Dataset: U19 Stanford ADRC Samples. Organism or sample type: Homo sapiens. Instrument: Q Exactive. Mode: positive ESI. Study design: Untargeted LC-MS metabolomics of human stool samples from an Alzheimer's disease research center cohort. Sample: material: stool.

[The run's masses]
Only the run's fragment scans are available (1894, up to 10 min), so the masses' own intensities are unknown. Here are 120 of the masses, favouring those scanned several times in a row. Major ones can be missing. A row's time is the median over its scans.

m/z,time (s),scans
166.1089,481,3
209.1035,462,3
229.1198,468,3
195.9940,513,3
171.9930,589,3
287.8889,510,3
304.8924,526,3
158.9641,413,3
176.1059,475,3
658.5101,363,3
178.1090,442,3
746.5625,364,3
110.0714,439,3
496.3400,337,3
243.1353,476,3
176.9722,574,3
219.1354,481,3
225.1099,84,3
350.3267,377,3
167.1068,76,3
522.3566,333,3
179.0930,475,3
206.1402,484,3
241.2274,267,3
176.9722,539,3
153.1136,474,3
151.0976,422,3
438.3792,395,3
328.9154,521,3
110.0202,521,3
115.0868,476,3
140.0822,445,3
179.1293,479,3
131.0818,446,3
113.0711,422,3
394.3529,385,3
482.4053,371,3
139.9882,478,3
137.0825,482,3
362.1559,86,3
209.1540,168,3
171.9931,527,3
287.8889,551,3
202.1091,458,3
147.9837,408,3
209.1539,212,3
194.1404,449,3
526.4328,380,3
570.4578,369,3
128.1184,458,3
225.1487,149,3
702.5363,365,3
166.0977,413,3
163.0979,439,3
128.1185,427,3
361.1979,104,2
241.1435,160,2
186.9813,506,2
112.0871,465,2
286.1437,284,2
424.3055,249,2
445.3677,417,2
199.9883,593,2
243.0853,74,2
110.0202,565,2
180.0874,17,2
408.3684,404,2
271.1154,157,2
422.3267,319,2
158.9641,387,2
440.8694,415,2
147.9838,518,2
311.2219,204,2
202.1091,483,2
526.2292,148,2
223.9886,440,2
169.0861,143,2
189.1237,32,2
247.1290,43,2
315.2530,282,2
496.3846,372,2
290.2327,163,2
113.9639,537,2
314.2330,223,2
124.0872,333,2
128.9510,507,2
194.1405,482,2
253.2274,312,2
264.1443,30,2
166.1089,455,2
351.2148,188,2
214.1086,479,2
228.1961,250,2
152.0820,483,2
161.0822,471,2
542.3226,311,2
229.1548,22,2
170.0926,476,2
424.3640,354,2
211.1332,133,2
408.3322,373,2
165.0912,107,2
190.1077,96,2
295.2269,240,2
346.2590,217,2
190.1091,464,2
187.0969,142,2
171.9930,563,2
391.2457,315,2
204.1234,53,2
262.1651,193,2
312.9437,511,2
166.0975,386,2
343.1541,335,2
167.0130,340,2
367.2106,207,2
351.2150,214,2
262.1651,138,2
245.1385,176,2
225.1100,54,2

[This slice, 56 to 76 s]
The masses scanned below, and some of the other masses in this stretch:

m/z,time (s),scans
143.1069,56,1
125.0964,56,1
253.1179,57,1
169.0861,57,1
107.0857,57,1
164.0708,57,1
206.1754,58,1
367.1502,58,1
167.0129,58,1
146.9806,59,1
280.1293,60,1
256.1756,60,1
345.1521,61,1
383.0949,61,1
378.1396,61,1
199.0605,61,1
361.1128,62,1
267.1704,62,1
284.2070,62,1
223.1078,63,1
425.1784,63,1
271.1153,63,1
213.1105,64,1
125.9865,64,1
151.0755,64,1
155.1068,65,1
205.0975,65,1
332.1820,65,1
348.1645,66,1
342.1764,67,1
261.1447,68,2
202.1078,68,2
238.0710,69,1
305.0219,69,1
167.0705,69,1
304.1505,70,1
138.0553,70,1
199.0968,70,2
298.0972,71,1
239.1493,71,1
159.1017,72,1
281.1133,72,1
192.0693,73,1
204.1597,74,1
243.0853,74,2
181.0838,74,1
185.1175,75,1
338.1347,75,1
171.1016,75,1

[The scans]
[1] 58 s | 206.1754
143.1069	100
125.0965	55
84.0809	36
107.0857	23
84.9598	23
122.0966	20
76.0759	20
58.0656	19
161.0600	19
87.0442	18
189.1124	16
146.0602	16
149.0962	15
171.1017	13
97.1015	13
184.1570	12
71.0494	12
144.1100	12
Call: Composition C10H24NO3+; not identified further.
Assigned peaks: m/z 143.1069 C8H15O2+ | m/z 125.0965 C8H13O+ | m/z 107.0857 C8H11+ | m/z 97.1015 C7H13+ | m/z 87.0442 C4H7O2+ | m/z 71.0494 C4H7O+

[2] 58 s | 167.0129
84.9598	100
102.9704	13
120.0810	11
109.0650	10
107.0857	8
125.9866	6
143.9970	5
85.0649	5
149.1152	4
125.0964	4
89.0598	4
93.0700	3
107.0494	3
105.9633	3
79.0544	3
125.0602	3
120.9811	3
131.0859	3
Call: Likely calcium adduct ion: CaC5H7N2O2+.

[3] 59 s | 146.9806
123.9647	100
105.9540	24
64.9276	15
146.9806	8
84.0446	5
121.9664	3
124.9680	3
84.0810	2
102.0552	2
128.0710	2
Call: Likely inorganic or metal-containing ion. A better scan would help confirm this.

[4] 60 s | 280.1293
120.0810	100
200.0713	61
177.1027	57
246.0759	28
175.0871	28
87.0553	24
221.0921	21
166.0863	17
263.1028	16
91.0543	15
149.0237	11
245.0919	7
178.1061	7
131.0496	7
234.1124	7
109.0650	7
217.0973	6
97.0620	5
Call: [M+H]+ of C13H17N3O4. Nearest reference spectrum asparaginyl-phenylalanine, NC(=O)CC(N)C(=O)NC(Cc1ccccc1)C(=O)O; the fit is partial, so an isomer is as likely.
Assigned peaks: m/z 263.1028 C13H15N2O4+ | m/z 245.0919 C13H13N2O3+ | m/z 221.0921 C11H13N2O3+ | m/z 217.0973 C12H13N2O2+ | m/z 200.0713 C12H10NO2+ | m/z 177.1027 C10H13N2O+ | m/z 175.0871 C10H11N2O+ | m/z 166.0863 C9H12NO2+ | m/z 149.0237 C8H5O3+ | m/z 131.0496 C9H7O+ | m/z 120.0810 C8H10N+ | m/z 91.0543 C7H7+ | m/z 87.0553 C3H7N2O+

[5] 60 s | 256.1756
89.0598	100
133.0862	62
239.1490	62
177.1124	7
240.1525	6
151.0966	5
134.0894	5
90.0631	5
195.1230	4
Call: Best structure, with high confidence: pentaethylene glycol, OCCOCCOCCOCCOCCO (C10H22O6, [M+NH4]+). Likely class: Organooxygen compounds.
Chance of each structure for C10H22O6 [M+NH4]+: pentaethylene glycol, OCCOCCOCCOCCOCCO, p=0.91 | something else, p=0.09
Assigned peaks: m/z 239.1490 C10H23O6+ | m/z 177.1124 C8H17O4+ (*CCOCCOCCOCCO) | m/z 151.0966 C6H15O4+ (*OCCOCCOCCO) | m/z 133.0862 C6H13O3+ (*CCOCCOCCO) | m/z 89.0598 C4H9O2+ (*CCOCCO)

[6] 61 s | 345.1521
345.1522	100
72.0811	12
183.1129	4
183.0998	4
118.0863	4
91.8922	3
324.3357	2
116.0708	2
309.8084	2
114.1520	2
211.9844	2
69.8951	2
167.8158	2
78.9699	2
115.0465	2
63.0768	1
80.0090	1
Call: Precursor loses C6H10O5 to 183.0998. Low-mass fragments fit 118.0863 C5H12NO2+, 116.0708 C5H10NO2+, 72.0811 C4H10N+.

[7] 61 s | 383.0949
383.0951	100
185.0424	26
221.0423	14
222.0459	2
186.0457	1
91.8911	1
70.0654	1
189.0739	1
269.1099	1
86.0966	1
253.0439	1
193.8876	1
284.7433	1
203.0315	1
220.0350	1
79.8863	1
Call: [M+Na]+ of C15H20O10; probably Benzoic acid + 1O, 2MeO, O-Hex, COc1cc(C(=O)OC2OC(CO)C(O)C(O)C2O)cc(OC)c1O or a near isomer. Likely class: Tannins.
Chance of each structure for C15H20O10 [M+Na]+: Benzoic acid + 1O, 2MeO, O-Hex, COc1cc(C(=O)OC2OC(CO)C(O)C(O)C2O)cc(OC)c1O, p=0.13 | Glucosyringic acid, COc1cc(C(=O)O)cc(OC)c1OC1OC(CO)C(O)C(O)C1O, p=0.04 | something else, p=0.83
Assigned peaks: m/z 383.0951 C15H20NaO10+ (precursor) | m/z 221.0423 C9H10NaO5+ | m/z 185.0424 C6H10NaO5+

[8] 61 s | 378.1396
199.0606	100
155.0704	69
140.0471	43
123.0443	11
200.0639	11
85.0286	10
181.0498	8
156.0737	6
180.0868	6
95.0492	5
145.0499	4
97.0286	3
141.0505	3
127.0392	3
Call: Elutes with scan 7, and the two masses fit one molecule, C15H20O10, as [M+Na]+ there and [M+NH4]+ here. From this scan alone: Glucosyringic acid, COc1cc(C(=O)O)cc(OC)c1OC1OC(CO)C(O)C(O)C1O or a close isomer (C15H20O10, [M+NH4]+). Likely class: Tannins.
Chance of each structure for C15H20O10 [M+NH4]+: Glucosyringic acid, COc1cc(C(=O)O)cc(OC)c1OC1OC(CO)C(O)C(O)C1O, p=0.40 | Benzoic acid + 1O, 2MeO, O-Hex, COc1cc(C(=O)OC2OC(CO)C(O)C(O)C2O)cc(OC)c1O, p=0.12 | something else, p=0.48
Assigned peaks: m/z 199.0606 C9H11O5+ | m/z 181.0498 C9H9O4+ | m/z 180.0868 C6H14NO5+ | m/z 155.0704 C8H11O3+ | m/z 140.0471 C7H8O3+• | m/z 123.0443 C7H7O2+ | m/z 95.0492 C6H7O+ | m/z 85.0286 C4H5O2+

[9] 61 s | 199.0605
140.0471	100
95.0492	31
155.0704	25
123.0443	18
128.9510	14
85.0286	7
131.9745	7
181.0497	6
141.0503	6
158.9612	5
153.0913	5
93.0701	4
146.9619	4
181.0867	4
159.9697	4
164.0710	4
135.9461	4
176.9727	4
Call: C9H10O5, [M+H]+: Syringic acid or an isomer (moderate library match). COc1cc(C(=O)O)cc(OC)c1O.
Assigned peaks: m/z 181.0497 C9H9O4+ | m/z 155.0704 C8H11O3+ | m/z 140.0471 C7H8O3+• | m/z 123.0443 C7H7O2+ | m/z 95.0492 C6H7O+

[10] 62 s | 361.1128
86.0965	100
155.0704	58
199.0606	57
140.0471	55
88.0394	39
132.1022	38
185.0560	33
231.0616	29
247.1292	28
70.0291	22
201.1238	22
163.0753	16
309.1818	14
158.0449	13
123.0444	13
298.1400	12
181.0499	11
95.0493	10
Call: Comes out with scan 7, and together they fit one molecule, C15H20O10, as [M+Na]+ there and [M+H]+ here. Without that clue: Precursor loses C6H10O5 to 199.0606, C6H12O6 to 181.0499. Low-mass fragments fit 158.0449 C6H8NO4+, 155.0704 C8H11O3+, 132.1022 C6H14NO2+, 123.0444 C7H7O2+, 95.0493 C6H7O+, 88.0394 C3H6NO2+, 86.0965 C5H12N+, 70.0291 C3H4NO+. Often a marker: 86.0965 (leucine or isoleucine immonium); isomers are possible.

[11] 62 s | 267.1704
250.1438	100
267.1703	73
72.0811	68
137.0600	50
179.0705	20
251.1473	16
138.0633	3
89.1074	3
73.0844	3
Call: Likely COc1cc(CCC(=O)NCCCCN)ccc1O (C14H22N2O3, [M+H]+). Likely class: Phenols.
Chance of each structure for C14H22N2O3 [M+H]+: COc1cc(CCC(=O)NCCCCN)ccc1O, p=0.77 | something else, p=0.23
Assigned peaks: m/z 267.1703 C14H23N2O3+ (precursor) | m/z 250.1438 C14H20NO3+ | m/z 179.0705 C10H11O3+ (*C(=O)CCc1ccc(O)c(OC)c1) | m/z 137.0600 C8H9O2+ (*Cc1ccc(O)c(OC)c1) | m/z 72.0811 C4H10N+ (*CCCCN)

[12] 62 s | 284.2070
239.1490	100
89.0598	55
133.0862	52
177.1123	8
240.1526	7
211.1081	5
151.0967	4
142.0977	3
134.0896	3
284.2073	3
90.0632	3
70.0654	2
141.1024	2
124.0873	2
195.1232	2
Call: Tentatively 3,6,9,12,15-Pentaoxaheptadecan-1-ol, CCOCCOCCOCCOCCOCCO (C12H26O6, [M+NH4]+). Likely class: Organooxygen compounds.
Chance of each structure for C12H26O6 [M+NH4]+: 3,6,9,12,15-Pentaoxaheptadecan-1-ol, CCOCCOCCOCCOCCOCCO, p=0.54 | something else, p=0.46
Assigned peaks: m/z 284.2073 C12H30NO6+ (precursor) | m/z 239.1490 C10H23O6+ | m/z 151.0967 C6H15O4+ | m/z 133.0862 C6H13O3+ | m/z 89.0598 C4H9O2+

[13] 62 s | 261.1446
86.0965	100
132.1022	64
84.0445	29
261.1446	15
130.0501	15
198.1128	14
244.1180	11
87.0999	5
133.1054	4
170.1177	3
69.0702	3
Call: C11H20N2O5, seen as [M+H]+. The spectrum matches gamma-Glutamylleucine, CC(C)CC(NC(=O)CCC(N)C(=O)O)C(=O)O (MSI level 2). Stereochemistry is not determined.
Assigned peaks: m/z 261.1446 C11H21N2O5+ (precursor) | m/z 244.1180 C11H18NO5+ | m/z 198.1128 C10H16NO3+ | m/z 170.1177 C9H16NO2+ | m/z 132.1022 C6H14NO2+ | m/z 130.0501 C5H8NO3+ | m/z 86.0965 C5H12N+ | m/z 84.0445 C4H6NO+

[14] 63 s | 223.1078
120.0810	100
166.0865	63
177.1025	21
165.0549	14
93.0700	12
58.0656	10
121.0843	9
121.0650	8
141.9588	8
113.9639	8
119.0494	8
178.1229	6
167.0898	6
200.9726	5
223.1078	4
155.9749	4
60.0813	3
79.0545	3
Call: [M+H]+ of Glycyl-L-phenylalanine (C11H14N2O3); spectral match. NCC(=O)NC(Cc1ccccc1)C(=O)O.
Assigned peaks: m/z 223.1078 C11H15N2O3+ (precursor) | m/z 177.1025 C10H13N2O+ | m/z 166.0865 C9H12NO2+ (*NC(Cc1ccccc1)C(=O)O) | m/z 165.0549 C9H9O3+ | m/z 121.0650 C8H9O+ | m/z 120.0810 C8H10N+ phenylalanine immonium | m/z 119.0494 C8H7O+ | m/z 93.0700 C7H9+ (*Cc1ccccc1) | m/z 79.0545 C6H7+ (*c1ccccc1) | m/z 60.0813 C3H10N+ | m/z 58.0656 C3H8N+

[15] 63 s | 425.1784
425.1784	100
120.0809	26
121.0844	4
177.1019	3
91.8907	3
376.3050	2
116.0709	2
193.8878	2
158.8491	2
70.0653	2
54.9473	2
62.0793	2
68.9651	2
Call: Low-mass fragments fit 120.0809 C8H10N+, 116.0709 C5H10NO2+, 70.0653 C4H8N+. Often a marker: 120.0809 (phenylalanine immonium); isomers are possible.

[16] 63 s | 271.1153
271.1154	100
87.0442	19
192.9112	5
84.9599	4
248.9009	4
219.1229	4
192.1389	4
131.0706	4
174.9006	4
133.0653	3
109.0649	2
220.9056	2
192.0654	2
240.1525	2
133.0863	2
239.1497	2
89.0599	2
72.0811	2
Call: Low-mass fragments fit 133.0863 C6H13O3+, 131.0706 C6H11O3+, 109.0649 C7H9O+, 89.0599 C4H9O2+, 87.0442 C4H7O2+, 72.0811 C4H10N+.

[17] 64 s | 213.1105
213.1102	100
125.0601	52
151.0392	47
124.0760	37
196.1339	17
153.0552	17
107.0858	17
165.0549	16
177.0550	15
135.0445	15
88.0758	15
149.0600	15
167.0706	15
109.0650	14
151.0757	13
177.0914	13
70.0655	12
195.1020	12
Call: Low-mass fragments fit 167.0706 C9H11O3+, 153.0552 C8H9O3+, 151.0757 C9H11O2+, 125.0601 C7H9O2+, 109.0650 C7H9O+, 107.0858 C8H11+, 88.0758 C4H10NO+, 70.0655 C4H8N+. Often a marker: 70.0655 (proline immonium); isomers are possible.

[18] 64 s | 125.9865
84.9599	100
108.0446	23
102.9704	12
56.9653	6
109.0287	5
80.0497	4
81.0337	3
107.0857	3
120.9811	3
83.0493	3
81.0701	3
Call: Likely calcium adduct ion: CaC3H4NO2+.

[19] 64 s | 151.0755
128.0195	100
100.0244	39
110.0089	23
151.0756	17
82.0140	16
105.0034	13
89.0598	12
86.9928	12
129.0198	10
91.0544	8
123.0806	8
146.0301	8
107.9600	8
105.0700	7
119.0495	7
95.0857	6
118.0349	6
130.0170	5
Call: Ion C9H11O2+, likely [M+H]+ of C9H10O2; structure open. Some main peaks are unassigned, so the spectrum may be mixed.

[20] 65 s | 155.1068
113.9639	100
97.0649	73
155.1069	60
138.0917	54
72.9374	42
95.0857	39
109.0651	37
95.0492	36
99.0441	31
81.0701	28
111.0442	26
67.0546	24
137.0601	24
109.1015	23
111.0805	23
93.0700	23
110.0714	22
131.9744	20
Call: Ion C9H15O2+, likely [M+H]+ of C9H14O2; structure open.
Assigned peaks: m/z 155.1069 C9H15O2+ (precursor) | m/z 111.0805 C7H11O+ | m/z 111.0442 C6H7O2+ | m/z 109.1015 C8H13+ | m/z 109.0651 C7H9O+ | m/z 99.0441 C5H7O2+ | m/z 97.0649 C6H9O+ | m/z 95.0857 C7H11+ | m/z 95.0492 C6H7O+ | m/z 93.0700 C7H9+ | m/z 81.0701 C6H9+ | m/z 67.0546 C5H7+

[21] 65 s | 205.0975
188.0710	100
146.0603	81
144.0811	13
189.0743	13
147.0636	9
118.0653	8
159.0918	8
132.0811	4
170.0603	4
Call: Tryptophan, C11H12N2O2, [M+H]+, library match (level 2). SMILES NC(Cc1c[nH]c2ccccc12)C(=O)O Could also be O=C(O)CNCc1c[nH]c2ccccc12.
Assigned peaks: m/z 188.0710 C11H10NO2+ | m/z 170.0603 C11H8NO+ | m/z 159.0918 C10H11N2+ | m/z 146.0603 C9H8NO+ | m/z 144.0811 C10H10N+ | m/z 132.0811 C9H10N+ | m/z 118.0653 C8H8N+

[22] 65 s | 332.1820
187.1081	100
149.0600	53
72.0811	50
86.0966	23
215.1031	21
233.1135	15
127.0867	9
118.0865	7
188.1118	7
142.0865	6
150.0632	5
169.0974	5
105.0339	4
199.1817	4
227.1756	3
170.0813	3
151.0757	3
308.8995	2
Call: [M+H]+ of C14H25N3O6; a weak lead is Asp-Val-Val, CC(C)C(NC(=O)C(NC(=O)C(N)CC(=O)O)C(C)C)C(=O)O or something close to it.
Assigned peaks: m/z 233.1135 C9H17N2O5+ | m/z 215.1031 C9H15N2O4+ | m/z 187.1081 C8H15N2O3+ | m/z 169.0974 C8H13N2O2+ | m/z 149.0600 C9H9O2+ | m/z 142.0865 C7H12NO2+ | m/z 127.0867 C6H11N2O+ | m/z 118.0865 C5H12NO2+ | m/z 105.0339 C7H5O+ | m/z 86.0966 C5H12N+ | m/z 72.0811 C4H10N+

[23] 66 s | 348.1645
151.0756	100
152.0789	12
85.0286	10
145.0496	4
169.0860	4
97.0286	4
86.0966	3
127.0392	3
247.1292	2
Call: [M+NH4]+ of C15H22O8; probably COc1cc(CCO)ccc1OC1OC(CO)C(O)C(O)C1O or a near isomer.
Chance of each structure for C15H22O8 [M+NH4]+: COc1cc(CCO)ccc1OC1OC(CO)C(O)C(O)C1O, p=0.12 | COc1cc(CCOC2OC(CO)C(O)C(O)C2O)ccc1O, p=0.08 | COc1ccc(CCO)cc1OC1OC(CO)C(O)C(O)C1O (in silico), p=0.03 | something else, p=0.77
Assigned peaks: m/z 151.0756 C9H11O2+ | m/z 85.0286 C4H5O2+

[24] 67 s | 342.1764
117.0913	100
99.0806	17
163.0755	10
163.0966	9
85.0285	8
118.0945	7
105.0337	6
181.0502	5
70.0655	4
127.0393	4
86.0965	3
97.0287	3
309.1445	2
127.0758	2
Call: Ion C13H28NO9+, likely [M+NH4]+ of C13H24O9; structure open.
Assigned peaks: m/z 181.0502 C9H9O4+ | m/z 163.0966 C7H15O4+ | m/z 163.0755 C10H11O2+ | m/z 117.0913 C6H13O2+ | m/z 105.0337 C7H5O+ | m/z 99.0806 C6H11O+ | m/z 85.0285 C4H5O2+

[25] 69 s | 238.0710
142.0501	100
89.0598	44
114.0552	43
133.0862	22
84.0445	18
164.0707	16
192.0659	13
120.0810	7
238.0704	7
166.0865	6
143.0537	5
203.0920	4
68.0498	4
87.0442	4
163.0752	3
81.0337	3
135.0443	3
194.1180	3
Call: Tentatively O=C(CN1C(=O)CCC1C(=O)O)c1ccco1 (C11H11NO5, [M+H]+).
Chance of each structure for C11H11NO5 [M+H]+: O=C(CN1C(=O)CCC1C(=O)O)c1ccco1, p=0.67 | something else, p=0.33
Assigned peaks: m/z 238.0704 C11H12NO5+ (precursor) | m/z 192.0659 C10H10NO3+ | m/z 166.0865 C9H12NO2+ | m/z 164.0707 C9H10NO2+ | m/z 142.0501 C6H8NO3+ | m/z 120.0810 C8H10N+ | m/z 114.0552 C5H8NO2+ | m/z 84.0445 C4H6NO+

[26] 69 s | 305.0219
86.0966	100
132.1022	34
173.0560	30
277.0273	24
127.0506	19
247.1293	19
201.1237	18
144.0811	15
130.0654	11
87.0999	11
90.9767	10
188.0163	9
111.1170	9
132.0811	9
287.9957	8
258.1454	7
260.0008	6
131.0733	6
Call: Likely iron adduct ion: FeC12H13N2O4+. A better scan would help confirm this.

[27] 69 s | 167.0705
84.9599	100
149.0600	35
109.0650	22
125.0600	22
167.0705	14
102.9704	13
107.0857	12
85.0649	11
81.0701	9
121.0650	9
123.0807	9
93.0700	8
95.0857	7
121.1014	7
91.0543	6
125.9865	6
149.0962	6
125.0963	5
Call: Ion C9H11O3+, likely [M+H]+ of C9H10O3; structure open.

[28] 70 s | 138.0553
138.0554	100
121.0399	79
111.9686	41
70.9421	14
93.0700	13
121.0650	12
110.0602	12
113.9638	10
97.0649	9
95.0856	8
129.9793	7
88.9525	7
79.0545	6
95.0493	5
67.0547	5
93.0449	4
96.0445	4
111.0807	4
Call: Tentative composition C7H8NO2+.

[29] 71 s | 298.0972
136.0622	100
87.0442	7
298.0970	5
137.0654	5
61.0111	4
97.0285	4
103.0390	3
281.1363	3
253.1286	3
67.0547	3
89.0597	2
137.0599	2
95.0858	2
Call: Best structure, with high confidence: 5'-methylthioadenosine, CSCC1OC(n2cnc3c(N)ncnc32)C(O)C1O (C11H15N5O3S, [M+H]+).
Chance of each structure for C11H15N5O3S [M+H]+: 5'-methylthioadenosine, CSCC1OC(n2cnc3c(N)ncnc32)C(O)C1O, p=0.91 | something else, p=0.09
Assigned peaks: m/z 298.0970 C11H16N5O3S+ (precursor) | m/z 136.0622 C5H6N5+ protonated adenine | m/z 87.0442 C4H7O2+ | m/z 61.0111 C2H5S+

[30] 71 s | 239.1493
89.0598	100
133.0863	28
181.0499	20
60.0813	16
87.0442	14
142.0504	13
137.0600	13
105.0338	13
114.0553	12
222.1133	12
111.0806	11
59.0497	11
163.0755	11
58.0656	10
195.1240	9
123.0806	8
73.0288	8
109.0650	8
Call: Tentative composition C10H23O6+.
Chance of each structure for C10H22O6 [M+H]+: pentaethylene glycol, OCCOCCOCCOCCOCCO, p=0.43 | something else, p=0.57
Assigned peaks: m/z 195.1240 C8H19O5+ | m/z 137.0600 C8H9O2+ | m/z 133.0863 C6H13O3+ | m/z 123.0806 C8H11O+ | m/z 111.0806 C7H11O+ | m/z 109.0650 C7H9O+ | m/z 105.0338 C7H5O+ | m/z 89.0598 C4H9O2+ | m/z 87.0442 C4H7O2+ | m/z 73.0288 C3H5O2+ | m/z 59.0497 C3H7O+

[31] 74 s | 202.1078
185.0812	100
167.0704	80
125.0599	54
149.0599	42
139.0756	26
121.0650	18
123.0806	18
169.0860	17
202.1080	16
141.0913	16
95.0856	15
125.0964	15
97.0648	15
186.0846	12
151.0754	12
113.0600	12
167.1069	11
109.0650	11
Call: Composition C9H16NO4+; not identified further.
Assigned peaks: m/z 202.1080 C9H16NO4+ (precursor) | m/z 185.0812 C9H13O4+ | m/z 167.0704 C9H11O3+ | m/z 149.0599 C9H9O2+ | m/z 141.0913 C8H13O2+ | m/z 139.0756 C8H11O2+ | m/z 125.0964 C8H13O+ | m/z 125.0599 C7H9O2+ | m/z 123.0806 C8H11O+ | m/z 121.0650 C8H9O+ | m/z 113.0600 C6H9O2+ | m/z 109.0650 C7H9O+ | m/z 97.0648 C6H9O+ | m/z 95.0856 C7H11+

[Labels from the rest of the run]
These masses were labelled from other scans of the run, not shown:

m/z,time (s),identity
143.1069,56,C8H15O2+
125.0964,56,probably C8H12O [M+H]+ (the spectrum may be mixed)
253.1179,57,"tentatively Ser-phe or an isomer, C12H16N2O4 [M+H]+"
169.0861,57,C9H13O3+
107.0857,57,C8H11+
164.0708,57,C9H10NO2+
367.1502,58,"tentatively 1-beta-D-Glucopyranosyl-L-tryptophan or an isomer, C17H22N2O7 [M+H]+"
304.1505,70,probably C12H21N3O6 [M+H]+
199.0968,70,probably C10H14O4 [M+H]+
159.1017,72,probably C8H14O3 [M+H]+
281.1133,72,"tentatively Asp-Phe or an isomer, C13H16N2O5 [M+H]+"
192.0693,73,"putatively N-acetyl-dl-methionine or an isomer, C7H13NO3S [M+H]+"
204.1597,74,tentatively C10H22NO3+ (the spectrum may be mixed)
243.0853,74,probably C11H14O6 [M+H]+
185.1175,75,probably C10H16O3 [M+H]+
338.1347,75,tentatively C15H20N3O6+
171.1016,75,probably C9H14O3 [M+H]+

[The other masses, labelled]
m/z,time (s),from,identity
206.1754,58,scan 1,C10H24NO3+
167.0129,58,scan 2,probably a calcium adduct ion
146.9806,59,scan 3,probably an inorganic or metal-containing ion
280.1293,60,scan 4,"tentatively asparaginyl-phenylalanine or an isomer, C13H17N3O4 [M+H]+"
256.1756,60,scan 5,"pentaethylene glycol, C10H22O6 [M+NH4]+, usually a lab contaminant"
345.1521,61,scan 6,not assigned
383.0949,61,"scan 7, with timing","likely Benzoic acid + 1O, 2MeO, O-Hex or an isomer, C15H20O10 [M+Na]+, though it may just be [M+Na]+ of the molecule that gives 378.1396 (Glucosyringic acid or an isomer)"
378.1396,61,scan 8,"Glucosyringic acid or an isomer, C15H20O10 [M+NH4]+"
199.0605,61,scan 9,"tentatively Syringic acid or an isomer, C9H10O5 [M+H]+"
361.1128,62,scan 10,not assigned
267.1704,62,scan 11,"likely COc1cc(CCC(=O)NCCCCN)ccc1O, C14H22N2O3 [M+H]+"
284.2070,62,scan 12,"tentatively 3,6,9,12,15-Pentaoxaheptadecan-1-ol, C12H26O6 [M+NH4]+, usually a lab contaminant"
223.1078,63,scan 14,"putatively Glycyl-L-phenylalanine, C11H14N2O3 [M+H]+"
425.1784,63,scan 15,not assigned
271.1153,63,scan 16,not assigned
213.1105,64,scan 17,not assigned
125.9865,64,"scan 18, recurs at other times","probably a calcium adduct ion (perhaps background, or a peak's tail)"
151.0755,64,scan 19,probably C9H10O2 [M+H]+ (the spectrum may be mixed)
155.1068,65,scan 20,probably C9H14O2 [M+H]+
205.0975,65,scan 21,"putatively Tryptophan or an isomer, C11H12N2O2 [M+H]+"
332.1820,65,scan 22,"tentatively Asp-Val-Val or an isomer, C14H25N3O6 [M+H]+"
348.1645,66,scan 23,"likely COc1cc(CCO)ccc1OC1OC(CO)C(O)C(O)C1O or an isomer, C15H22O8 [M+NH4]+"
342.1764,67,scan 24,probably C13H24O9 [M+NH4]+
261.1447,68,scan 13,"putatively gamma-Glutamylleucine or an isomer, C11H20N2O5 [M+H]+"
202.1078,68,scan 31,C9H16NO4+
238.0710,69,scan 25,"tentatively O=C(CN1C(=O)CCC1C(=O)O)c1ccco1, C11H11NO5 [M+H]+"
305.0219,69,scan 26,probably an iron adduct ion
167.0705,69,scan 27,probably C9H10O3 [M+H]+
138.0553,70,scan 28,tentatively C7H8NO2+
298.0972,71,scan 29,"5'-methylthioadenosine, C11H15N5O3S [M+H]+"
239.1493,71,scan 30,tentatively C10H23O6+
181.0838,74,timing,probably [M+Na]+ of the molecule that gives 159.1017 (C8H14O3)

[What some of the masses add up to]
- At 72 s, 2 masses probably come from one molecule, C8H14O3: 159.1017 [M+H]+ and 181.0838 [M+Na]+.